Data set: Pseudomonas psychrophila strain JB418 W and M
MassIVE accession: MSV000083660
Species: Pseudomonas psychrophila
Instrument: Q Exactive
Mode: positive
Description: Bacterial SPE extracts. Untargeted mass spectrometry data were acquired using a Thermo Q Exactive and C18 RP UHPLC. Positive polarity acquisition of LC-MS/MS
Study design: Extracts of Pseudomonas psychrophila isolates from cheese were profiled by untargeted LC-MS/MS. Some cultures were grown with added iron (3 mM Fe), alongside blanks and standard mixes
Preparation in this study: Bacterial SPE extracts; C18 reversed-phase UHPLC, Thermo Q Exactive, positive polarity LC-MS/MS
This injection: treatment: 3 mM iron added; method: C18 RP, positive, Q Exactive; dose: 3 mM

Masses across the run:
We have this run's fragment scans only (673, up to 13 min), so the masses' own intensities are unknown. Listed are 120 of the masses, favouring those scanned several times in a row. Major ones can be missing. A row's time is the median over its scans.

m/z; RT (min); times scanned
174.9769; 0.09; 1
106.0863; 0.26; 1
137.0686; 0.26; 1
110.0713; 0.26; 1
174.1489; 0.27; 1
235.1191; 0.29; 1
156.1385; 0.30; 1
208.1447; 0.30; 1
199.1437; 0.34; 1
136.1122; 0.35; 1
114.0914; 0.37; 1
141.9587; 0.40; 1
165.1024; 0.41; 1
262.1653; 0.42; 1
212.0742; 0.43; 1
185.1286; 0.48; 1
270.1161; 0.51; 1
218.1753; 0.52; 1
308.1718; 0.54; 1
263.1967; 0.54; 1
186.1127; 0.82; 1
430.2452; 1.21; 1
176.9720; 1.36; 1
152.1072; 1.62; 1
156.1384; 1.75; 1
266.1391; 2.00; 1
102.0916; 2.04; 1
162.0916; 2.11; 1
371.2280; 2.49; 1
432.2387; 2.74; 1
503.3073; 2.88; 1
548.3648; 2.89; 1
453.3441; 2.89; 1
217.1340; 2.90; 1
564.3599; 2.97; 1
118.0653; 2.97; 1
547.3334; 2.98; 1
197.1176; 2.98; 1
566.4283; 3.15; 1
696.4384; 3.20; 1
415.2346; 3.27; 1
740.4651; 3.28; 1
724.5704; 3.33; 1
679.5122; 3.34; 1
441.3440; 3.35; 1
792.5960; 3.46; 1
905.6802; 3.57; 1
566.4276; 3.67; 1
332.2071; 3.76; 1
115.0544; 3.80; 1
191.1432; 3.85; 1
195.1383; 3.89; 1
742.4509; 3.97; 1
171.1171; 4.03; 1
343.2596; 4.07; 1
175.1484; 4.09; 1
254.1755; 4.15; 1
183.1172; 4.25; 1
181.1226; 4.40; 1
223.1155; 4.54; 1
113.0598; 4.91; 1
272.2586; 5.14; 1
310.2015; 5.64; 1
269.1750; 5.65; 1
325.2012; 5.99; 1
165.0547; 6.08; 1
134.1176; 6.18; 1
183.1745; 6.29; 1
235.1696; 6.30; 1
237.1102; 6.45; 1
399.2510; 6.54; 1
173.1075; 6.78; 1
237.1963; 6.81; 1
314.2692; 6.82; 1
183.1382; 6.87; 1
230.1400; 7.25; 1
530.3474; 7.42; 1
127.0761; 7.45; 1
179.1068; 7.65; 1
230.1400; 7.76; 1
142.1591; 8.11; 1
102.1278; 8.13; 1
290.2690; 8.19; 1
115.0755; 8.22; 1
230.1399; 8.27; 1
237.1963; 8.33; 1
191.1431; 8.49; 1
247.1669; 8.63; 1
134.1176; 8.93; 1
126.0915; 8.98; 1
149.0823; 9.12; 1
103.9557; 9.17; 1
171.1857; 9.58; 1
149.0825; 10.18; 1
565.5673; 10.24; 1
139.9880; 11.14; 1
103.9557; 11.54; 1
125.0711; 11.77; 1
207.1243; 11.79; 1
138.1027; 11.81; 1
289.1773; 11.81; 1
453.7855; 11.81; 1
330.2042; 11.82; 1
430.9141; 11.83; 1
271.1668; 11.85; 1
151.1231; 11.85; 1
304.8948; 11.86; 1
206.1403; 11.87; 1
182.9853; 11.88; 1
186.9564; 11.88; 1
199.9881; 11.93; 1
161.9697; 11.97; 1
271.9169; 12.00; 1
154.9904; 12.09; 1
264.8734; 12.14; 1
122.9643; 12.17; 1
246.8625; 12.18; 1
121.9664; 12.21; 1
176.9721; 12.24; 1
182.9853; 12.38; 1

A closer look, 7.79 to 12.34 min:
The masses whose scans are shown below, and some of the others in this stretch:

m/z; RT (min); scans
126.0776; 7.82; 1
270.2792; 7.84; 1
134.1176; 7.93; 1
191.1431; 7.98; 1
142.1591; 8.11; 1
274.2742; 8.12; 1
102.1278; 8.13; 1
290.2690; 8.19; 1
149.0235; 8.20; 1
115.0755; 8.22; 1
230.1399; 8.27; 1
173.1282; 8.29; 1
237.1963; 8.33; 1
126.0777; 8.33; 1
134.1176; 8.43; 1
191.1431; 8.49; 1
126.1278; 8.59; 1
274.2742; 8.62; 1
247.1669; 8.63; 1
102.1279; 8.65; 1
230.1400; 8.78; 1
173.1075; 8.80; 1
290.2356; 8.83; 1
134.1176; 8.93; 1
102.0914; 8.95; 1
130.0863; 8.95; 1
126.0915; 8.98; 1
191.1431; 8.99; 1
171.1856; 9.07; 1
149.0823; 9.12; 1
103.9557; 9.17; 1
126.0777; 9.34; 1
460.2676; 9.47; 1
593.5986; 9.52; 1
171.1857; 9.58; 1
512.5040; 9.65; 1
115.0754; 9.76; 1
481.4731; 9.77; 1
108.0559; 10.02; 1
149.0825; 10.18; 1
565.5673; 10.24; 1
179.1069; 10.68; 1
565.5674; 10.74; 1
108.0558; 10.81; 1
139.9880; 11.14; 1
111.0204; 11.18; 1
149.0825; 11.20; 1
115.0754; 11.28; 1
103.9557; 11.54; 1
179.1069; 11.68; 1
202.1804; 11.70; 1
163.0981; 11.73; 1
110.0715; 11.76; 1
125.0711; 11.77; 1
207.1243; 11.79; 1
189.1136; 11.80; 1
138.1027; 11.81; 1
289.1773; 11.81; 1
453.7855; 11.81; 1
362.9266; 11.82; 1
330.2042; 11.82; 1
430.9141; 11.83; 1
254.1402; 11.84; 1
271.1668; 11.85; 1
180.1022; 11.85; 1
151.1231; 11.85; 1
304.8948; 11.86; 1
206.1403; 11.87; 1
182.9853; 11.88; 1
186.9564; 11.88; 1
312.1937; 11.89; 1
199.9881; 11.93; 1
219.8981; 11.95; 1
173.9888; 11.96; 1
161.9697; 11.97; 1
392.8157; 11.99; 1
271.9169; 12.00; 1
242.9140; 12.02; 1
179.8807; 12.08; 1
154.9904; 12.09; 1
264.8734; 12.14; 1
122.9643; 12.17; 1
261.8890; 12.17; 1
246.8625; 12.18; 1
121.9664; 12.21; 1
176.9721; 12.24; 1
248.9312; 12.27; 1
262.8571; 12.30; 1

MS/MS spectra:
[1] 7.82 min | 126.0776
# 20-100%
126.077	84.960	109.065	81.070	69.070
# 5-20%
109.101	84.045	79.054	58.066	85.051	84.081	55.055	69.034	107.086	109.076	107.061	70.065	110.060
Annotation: Tentative composition C4H8N5+.

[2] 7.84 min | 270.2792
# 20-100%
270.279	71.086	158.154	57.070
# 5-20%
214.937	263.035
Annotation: Ion C17H36NO+, likely [M+H]+ of C17H35NO; structure open. Estimated probability 0.96.
Ranked candidates for C17H35NO [M+H]+: N,N-bis(2-ethylhexyl)formamide, CCCCC(CC)CN(C=O)CC(CC)CCCC, p=0.28; N,N-dioctylformamide, CCCCCCCCN(C=O)CCCCCCCC, p=0.06; N-octylnonanamide, CCCCCCCCNC(=O)CCCCCCCC, p=0.04; none of these, p=0.62
Annotated peaks: 57.070 C4H9+; 71.086 C5H11+ (C12H25NO lost); 158.154 C9H20NO+ (C8H16 lost); 270.279 C17H36NO+ precursor

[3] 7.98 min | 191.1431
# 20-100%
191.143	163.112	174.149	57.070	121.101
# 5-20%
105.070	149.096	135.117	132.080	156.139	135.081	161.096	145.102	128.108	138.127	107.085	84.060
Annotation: Composition C13H19O+; not identified further. Estimated probability 0.96.
Annotated peaks: 57.070 C4H9+ (C9H10O lost); 105.070 C8H9+ (C5H10O lost); 107.085 C8H11+ (C5H8O lost); 121.101 C9H13+ (C4H6O lost); 135.081 C9H11O+ (C4H8 lost); 135.117 C10H15+ (C3H4O lost); 145.102 C11H13+ (C2H6O lost); 149.096 C10H13O+ (C3H6 lost); 161.096 C11H13O+ (C2H6 lost); 163.112 C11H15O+ (C2H4 lost); 191.143 C13H19O+ precursor

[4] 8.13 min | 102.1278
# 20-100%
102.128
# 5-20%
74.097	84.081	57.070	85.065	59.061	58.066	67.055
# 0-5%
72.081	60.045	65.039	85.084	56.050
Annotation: Composition C6H16N+; not identified further. This scan alone may not settle the call.

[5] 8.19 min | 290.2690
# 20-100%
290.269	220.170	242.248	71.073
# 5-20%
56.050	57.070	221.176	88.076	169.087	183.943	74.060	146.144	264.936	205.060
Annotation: Tentative composition C16H36NO3+. The call may need more than this one scan. Estimated probability 0.71.
Ranked candidates for C16H35NO3 [M+H]+: 2-[decyl-[2-(2-hydroxyethoxy)ethyl]amino]ethanol, CCCCCCCCCCN(CCO)CCOCCO, p=0.46; none of these, p=0.54
Annotated peaks: 56.050 C3H6N+; 57.070 C4H9+; 74.060 C3H8NO+; 88.076 C4H10NO+; 242.248 C15H32NO+ (CH4O2 lost); 290.269 C16H36NO3+ precursor

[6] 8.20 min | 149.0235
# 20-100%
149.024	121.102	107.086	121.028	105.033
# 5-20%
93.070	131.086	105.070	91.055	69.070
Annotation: Composition C8H5O3+; not identified further.

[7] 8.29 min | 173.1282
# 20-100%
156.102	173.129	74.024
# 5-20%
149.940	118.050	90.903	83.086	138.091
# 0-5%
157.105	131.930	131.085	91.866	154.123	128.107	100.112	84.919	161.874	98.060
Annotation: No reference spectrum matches. Tentative formulas, best first: C8H17N2O2+ 0.94. Top candidate: [M+H]+ of C8H16N2O2. If C8H17N2O2+: assigned product ions: 156.102 C8H14NO2+, 138.091 C8H12NO+, 83.086 C6H11+, 74.024 C2H4NO2+. Precursor loses NH3 to 156.102.

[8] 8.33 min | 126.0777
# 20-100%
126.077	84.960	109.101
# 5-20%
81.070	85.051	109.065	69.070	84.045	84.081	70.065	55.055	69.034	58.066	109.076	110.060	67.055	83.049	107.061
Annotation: Tentative composition C4H8N5+.

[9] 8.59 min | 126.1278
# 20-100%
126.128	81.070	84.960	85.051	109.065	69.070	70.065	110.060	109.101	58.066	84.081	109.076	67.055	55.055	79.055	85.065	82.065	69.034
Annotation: Composition C8H16N+; not identified further.

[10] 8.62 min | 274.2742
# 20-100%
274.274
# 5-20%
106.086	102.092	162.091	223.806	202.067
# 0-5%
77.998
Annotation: Composition C16H36NO2+; not identified further.

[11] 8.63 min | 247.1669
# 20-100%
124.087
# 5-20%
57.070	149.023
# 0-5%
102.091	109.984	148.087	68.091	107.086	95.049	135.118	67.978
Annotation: Tentative composition C12H19N6+. This ion alone may not settle the call. Estimated probability 0.84.
Annotated peaks: 57.070 C4H9+ (C8H10N6 lost); 124.087 C6H10N3+ (C6H9N3 lost); 148.087 C8H10N3+ (C4H9N3 lost)

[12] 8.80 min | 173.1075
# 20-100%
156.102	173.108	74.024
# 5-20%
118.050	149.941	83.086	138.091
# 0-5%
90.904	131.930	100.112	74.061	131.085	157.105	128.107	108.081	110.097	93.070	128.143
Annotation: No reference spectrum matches. No formula scored well. Small ions: 83.086 C6H11+.

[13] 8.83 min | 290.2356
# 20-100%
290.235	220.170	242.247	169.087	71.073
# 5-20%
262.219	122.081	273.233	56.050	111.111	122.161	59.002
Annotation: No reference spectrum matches. No formula scored well.

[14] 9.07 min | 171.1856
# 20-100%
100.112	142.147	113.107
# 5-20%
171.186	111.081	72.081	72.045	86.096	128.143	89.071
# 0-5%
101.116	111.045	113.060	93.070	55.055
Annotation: Ion C10H23N2+, likely [M+H]+ of C10H22N2; structure open. Estimated probability 0.73.
Annotated peaks: 72.081 C4H10N+ (C6H13N lost); 86.096 C5H12N+ (C5H11N lost); 93.070 C7H9+; 100.112 C6H14N+ (C4H9N lost); 113.107 C6H13N2+ (C4H10 lost); 128.143 C8H18N+ (C2H5N lost); 171.186 C10H23N2+ precursor

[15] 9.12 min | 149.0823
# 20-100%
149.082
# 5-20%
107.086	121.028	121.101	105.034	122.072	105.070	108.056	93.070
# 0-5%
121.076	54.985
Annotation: Tentative composition C7H9N4+.

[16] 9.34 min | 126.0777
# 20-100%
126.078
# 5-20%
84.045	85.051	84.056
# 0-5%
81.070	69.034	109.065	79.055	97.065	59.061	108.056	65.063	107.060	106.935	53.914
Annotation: Composition C4H8N5+; not identified further.

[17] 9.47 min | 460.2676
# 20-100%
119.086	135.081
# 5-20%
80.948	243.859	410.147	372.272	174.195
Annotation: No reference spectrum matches. Tentative formulas, best first: C24H39NNaO6+ 0.16. Small ions: 135.081 C9H11O+, 119.086 C9H11+.

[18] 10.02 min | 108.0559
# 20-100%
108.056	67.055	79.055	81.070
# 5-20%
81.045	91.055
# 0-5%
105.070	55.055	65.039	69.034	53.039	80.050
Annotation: Tentative composition C5H6N3+.

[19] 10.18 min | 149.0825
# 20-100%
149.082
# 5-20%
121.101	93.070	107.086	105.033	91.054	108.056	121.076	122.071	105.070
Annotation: Tentative composition C7H9N4+.

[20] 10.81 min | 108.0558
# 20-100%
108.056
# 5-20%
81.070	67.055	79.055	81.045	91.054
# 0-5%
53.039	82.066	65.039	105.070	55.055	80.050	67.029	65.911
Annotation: Tentative composition C5H6N3+.

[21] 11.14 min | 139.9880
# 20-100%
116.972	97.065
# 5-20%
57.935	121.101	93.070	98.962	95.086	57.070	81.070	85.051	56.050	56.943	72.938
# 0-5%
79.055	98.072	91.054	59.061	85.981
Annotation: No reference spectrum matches. No formula scored well.

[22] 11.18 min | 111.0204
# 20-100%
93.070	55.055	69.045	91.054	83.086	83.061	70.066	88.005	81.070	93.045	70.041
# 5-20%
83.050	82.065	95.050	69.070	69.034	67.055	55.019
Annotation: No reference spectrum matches. No formula scored well.

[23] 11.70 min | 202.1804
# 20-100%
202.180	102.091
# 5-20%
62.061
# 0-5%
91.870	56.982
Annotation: Likely 4-Hydroxy-1-(2-hydroxyethyl)-2,2,6,6-tetramethylpiperidine, CC1(C)CC(O)CC(C)(C)N1CCO (C11H23NO2, [M+H]+). Estimated probability 0.80.
Ranked candidates for C11H23NO2 [M+H]+: 4-Hydroxy-1-(2-hydroxyethyl)-2,2,6,6-tetramethylpiperidine, CC1(C)CC(O)CC(C)(C)N1CCO, p=0.80; 1-(methoxymethyl)-2,2,6,6-tetramethylpiperidin-4-ol, COCN1C(C)(C)CC(O)CC1(C)C, p=0.03; none of these, p=0.17
Annotated peaks: 62.061 C2H8NO+ (C9H16O lost); 102.091 C5H12NO+ (C6H12O lost); 202.180 C11H24NO2+ precursor

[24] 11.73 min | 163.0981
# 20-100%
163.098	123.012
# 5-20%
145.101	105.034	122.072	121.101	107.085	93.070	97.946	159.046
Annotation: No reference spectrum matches. No formula scored well. Small ions: 122.072 C6H8N3+, 121.101 C9H13+, 107.085 C8H11+, 93.070 C7H9+.

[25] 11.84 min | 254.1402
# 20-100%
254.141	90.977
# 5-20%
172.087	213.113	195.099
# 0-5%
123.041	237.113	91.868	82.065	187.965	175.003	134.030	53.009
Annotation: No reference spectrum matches. No formula scored well. Small ions: 172.087 C10H10N3+, 82.065 C5H8N+.

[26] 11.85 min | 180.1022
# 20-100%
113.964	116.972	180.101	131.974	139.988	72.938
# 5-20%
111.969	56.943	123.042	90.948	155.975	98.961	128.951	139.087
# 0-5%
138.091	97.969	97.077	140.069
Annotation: Tentative composition C10H14NO2+. Much of the strong signal is not assigned to this ion.

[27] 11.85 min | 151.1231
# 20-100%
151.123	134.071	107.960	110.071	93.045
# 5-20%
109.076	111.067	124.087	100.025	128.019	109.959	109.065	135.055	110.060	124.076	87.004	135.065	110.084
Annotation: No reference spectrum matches. No formula scored well. Precursor loses C3H6 to 109.076. Small ions: 109.076 C6H9N2+, 93.045 C5H5N2+.

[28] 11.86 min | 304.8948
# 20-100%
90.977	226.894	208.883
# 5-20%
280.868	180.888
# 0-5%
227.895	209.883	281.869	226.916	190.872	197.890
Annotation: Likely inorganic or metal-containing ion. Estimated probability 0.80.

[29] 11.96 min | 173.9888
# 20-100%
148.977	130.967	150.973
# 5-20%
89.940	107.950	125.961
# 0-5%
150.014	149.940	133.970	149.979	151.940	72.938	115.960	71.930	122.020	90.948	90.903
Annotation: Likely inorganic or metal-containing ion. Estimated probability 0.80.

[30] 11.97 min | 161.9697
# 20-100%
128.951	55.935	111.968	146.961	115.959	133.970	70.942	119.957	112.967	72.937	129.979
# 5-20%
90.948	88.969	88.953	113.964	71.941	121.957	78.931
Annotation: Likely inorganic or metal-containing ion. Estimated probability 0.80.

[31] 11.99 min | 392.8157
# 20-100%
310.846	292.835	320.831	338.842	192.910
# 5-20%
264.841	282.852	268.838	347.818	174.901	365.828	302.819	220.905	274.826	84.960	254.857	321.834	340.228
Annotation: Likely inorganic or metal-containing ion. Estimated probability 0.80.

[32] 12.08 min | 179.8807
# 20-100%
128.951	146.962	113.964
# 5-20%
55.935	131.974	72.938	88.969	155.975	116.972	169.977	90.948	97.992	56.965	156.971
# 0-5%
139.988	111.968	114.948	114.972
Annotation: Likely inorganic or metal-containing ion. Estimated probability 0.80.

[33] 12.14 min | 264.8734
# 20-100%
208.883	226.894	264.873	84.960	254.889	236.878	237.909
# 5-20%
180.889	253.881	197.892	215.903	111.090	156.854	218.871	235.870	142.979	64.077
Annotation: Likely inorganic or metal-containing ion. Estimated probability 0.80.

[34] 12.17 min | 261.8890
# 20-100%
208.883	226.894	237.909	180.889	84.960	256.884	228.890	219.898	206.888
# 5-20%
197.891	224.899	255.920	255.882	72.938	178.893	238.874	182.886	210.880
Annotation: Likely inorganic or metal-containing ion. Estimated probability 0.80.

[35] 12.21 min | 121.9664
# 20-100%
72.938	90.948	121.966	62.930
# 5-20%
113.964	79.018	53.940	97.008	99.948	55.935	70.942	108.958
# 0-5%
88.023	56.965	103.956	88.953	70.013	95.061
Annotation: Likely inorganic or metal-containing ion. Estimated probability 0.80.

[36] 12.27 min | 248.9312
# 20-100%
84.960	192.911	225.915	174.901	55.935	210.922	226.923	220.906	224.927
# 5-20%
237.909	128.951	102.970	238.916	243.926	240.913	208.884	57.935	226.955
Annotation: Likely inorganic or metal-containing ion. Estimated probability 0.80.

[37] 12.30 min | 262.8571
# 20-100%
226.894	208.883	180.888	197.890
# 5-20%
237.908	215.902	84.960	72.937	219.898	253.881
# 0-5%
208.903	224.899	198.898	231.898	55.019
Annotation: Likely inorganic or metal-containing ion. Estimated probability 0.80.

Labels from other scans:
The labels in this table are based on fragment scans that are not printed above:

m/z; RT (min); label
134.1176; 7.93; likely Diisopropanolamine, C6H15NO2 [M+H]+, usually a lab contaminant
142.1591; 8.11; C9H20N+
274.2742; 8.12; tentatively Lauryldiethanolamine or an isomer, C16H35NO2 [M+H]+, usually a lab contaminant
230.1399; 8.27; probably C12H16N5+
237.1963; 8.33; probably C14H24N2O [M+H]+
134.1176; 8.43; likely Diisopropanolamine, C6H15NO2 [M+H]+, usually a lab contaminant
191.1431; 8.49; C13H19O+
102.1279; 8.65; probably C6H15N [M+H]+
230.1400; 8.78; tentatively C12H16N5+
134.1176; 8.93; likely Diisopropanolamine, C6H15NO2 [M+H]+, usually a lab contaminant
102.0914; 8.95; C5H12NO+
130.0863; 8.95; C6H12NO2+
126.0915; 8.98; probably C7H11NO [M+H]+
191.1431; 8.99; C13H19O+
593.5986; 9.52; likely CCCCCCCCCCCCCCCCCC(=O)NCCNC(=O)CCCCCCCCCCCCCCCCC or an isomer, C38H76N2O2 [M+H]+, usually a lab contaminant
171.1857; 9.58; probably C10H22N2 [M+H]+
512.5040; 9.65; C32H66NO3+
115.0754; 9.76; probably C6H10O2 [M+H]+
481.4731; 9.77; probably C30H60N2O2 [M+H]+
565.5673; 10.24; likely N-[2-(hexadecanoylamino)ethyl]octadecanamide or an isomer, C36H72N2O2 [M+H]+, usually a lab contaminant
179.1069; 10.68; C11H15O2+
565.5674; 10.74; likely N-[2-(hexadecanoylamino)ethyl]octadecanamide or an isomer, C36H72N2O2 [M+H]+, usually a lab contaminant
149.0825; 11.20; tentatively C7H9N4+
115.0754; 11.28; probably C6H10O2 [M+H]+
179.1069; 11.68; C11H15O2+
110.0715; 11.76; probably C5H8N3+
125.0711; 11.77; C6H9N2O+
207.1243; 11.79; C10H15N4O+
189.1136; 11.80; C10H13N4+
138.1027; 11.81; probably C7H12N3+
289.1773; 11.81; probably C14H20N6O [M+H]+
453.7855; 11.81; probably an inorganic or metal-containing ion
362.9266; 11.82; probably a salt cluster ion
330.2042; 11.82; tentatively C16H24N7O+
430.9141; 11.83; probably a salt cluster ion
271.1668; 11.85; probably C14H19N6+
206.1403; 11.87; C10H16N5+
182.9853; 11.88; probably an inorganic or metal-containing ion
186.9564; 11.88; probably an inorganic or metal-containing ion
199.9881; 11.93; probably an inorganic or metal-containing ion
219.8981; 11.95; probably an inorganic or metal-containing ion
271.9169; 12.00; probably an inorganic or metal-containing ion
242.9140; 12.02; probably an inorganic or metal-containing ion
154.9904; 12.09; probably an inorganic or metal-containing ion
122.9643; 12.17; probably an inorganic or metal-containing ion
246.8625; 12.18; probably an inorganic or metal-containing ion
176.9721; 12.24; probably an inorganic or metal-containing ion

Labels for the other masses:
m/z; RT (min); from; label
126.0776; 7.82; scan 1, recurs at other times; tentatively C4H8N5+ (perhaps background, or a peak's tail)
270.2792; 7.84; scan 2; probably C17H35NO [M+H]+
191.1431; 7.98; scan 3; C13H19O+
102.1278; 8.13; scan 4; probably C6H16N+
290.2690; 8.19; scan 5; tentatively C16H36NO3+
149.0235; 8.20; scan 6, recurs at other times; probably C8H5O3+ (perhaps background, or a peak's tail)
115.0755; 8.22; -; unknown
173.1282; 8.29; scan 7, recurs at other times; unknown (perhaps background, or a peak's tail)
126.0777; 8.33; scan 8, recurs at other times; tentatively C4H8N5+ (perhaps background, or a peak's tail)
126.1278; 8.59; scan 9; probably C8H16N+
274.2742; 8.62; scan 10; probably C16H36NO2+
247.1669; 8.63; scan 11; tentatively C12H19N6+
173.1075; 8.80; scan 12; unknown
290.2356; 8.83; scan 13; unknown
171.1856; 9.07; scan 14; probably C10H22N2 [M+H]+
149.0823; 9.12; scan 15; tentatively C7H9N4+
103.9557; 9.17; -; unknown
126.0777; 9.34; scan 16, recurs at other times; probably C4H8N5+ (perhaps background, or a peak's tail)
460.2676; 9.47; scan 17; unknown
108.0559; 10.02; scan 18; tentatively C5H6N3+
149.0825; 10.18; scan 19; tentatively C7H9N4+
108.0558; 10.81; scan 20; tentatively C5H6N3+
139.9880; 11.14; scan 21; unknown
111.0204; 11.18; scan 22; unknown
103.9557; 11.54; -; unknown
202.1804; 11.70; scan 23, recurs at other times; likely 4-Hydroxy-1-(2-hydroxyethyl)-2,2,6,6-tetramethylpiperidine, C11H23NO2 [M+H]+, usually a lab contaminant (perhaps background, or a peak's tail)
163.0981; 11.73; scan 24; unknown
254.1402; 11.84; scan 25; unknown
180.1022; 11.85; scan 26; tentatively C10H14NO2+ (the spectrum may be mixed)
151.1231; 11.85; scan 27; unknown
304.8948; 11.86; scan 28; probably an inorganic or metal-containing ion
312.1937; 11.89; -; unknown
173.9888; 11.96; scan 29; probably an inorganic or metal-containing ion
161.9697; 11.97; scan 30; probably an inorganic or metal-containing ion
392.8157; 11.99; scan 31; probably an inorganic or metal-containing ion
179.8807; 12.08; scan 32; probably an inorganic or metal-containing ion
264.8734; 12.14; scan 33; probably an inorganic or metal-containing ion
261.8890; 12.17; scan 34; probably an inorganic or metal-containing ion
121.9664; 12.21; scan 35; probably an inorganic or metal-containing ion
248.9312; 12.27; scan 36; probably an inorganic or metal-containing ion
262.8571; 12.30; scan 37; probably an inorganic or metal-containing ion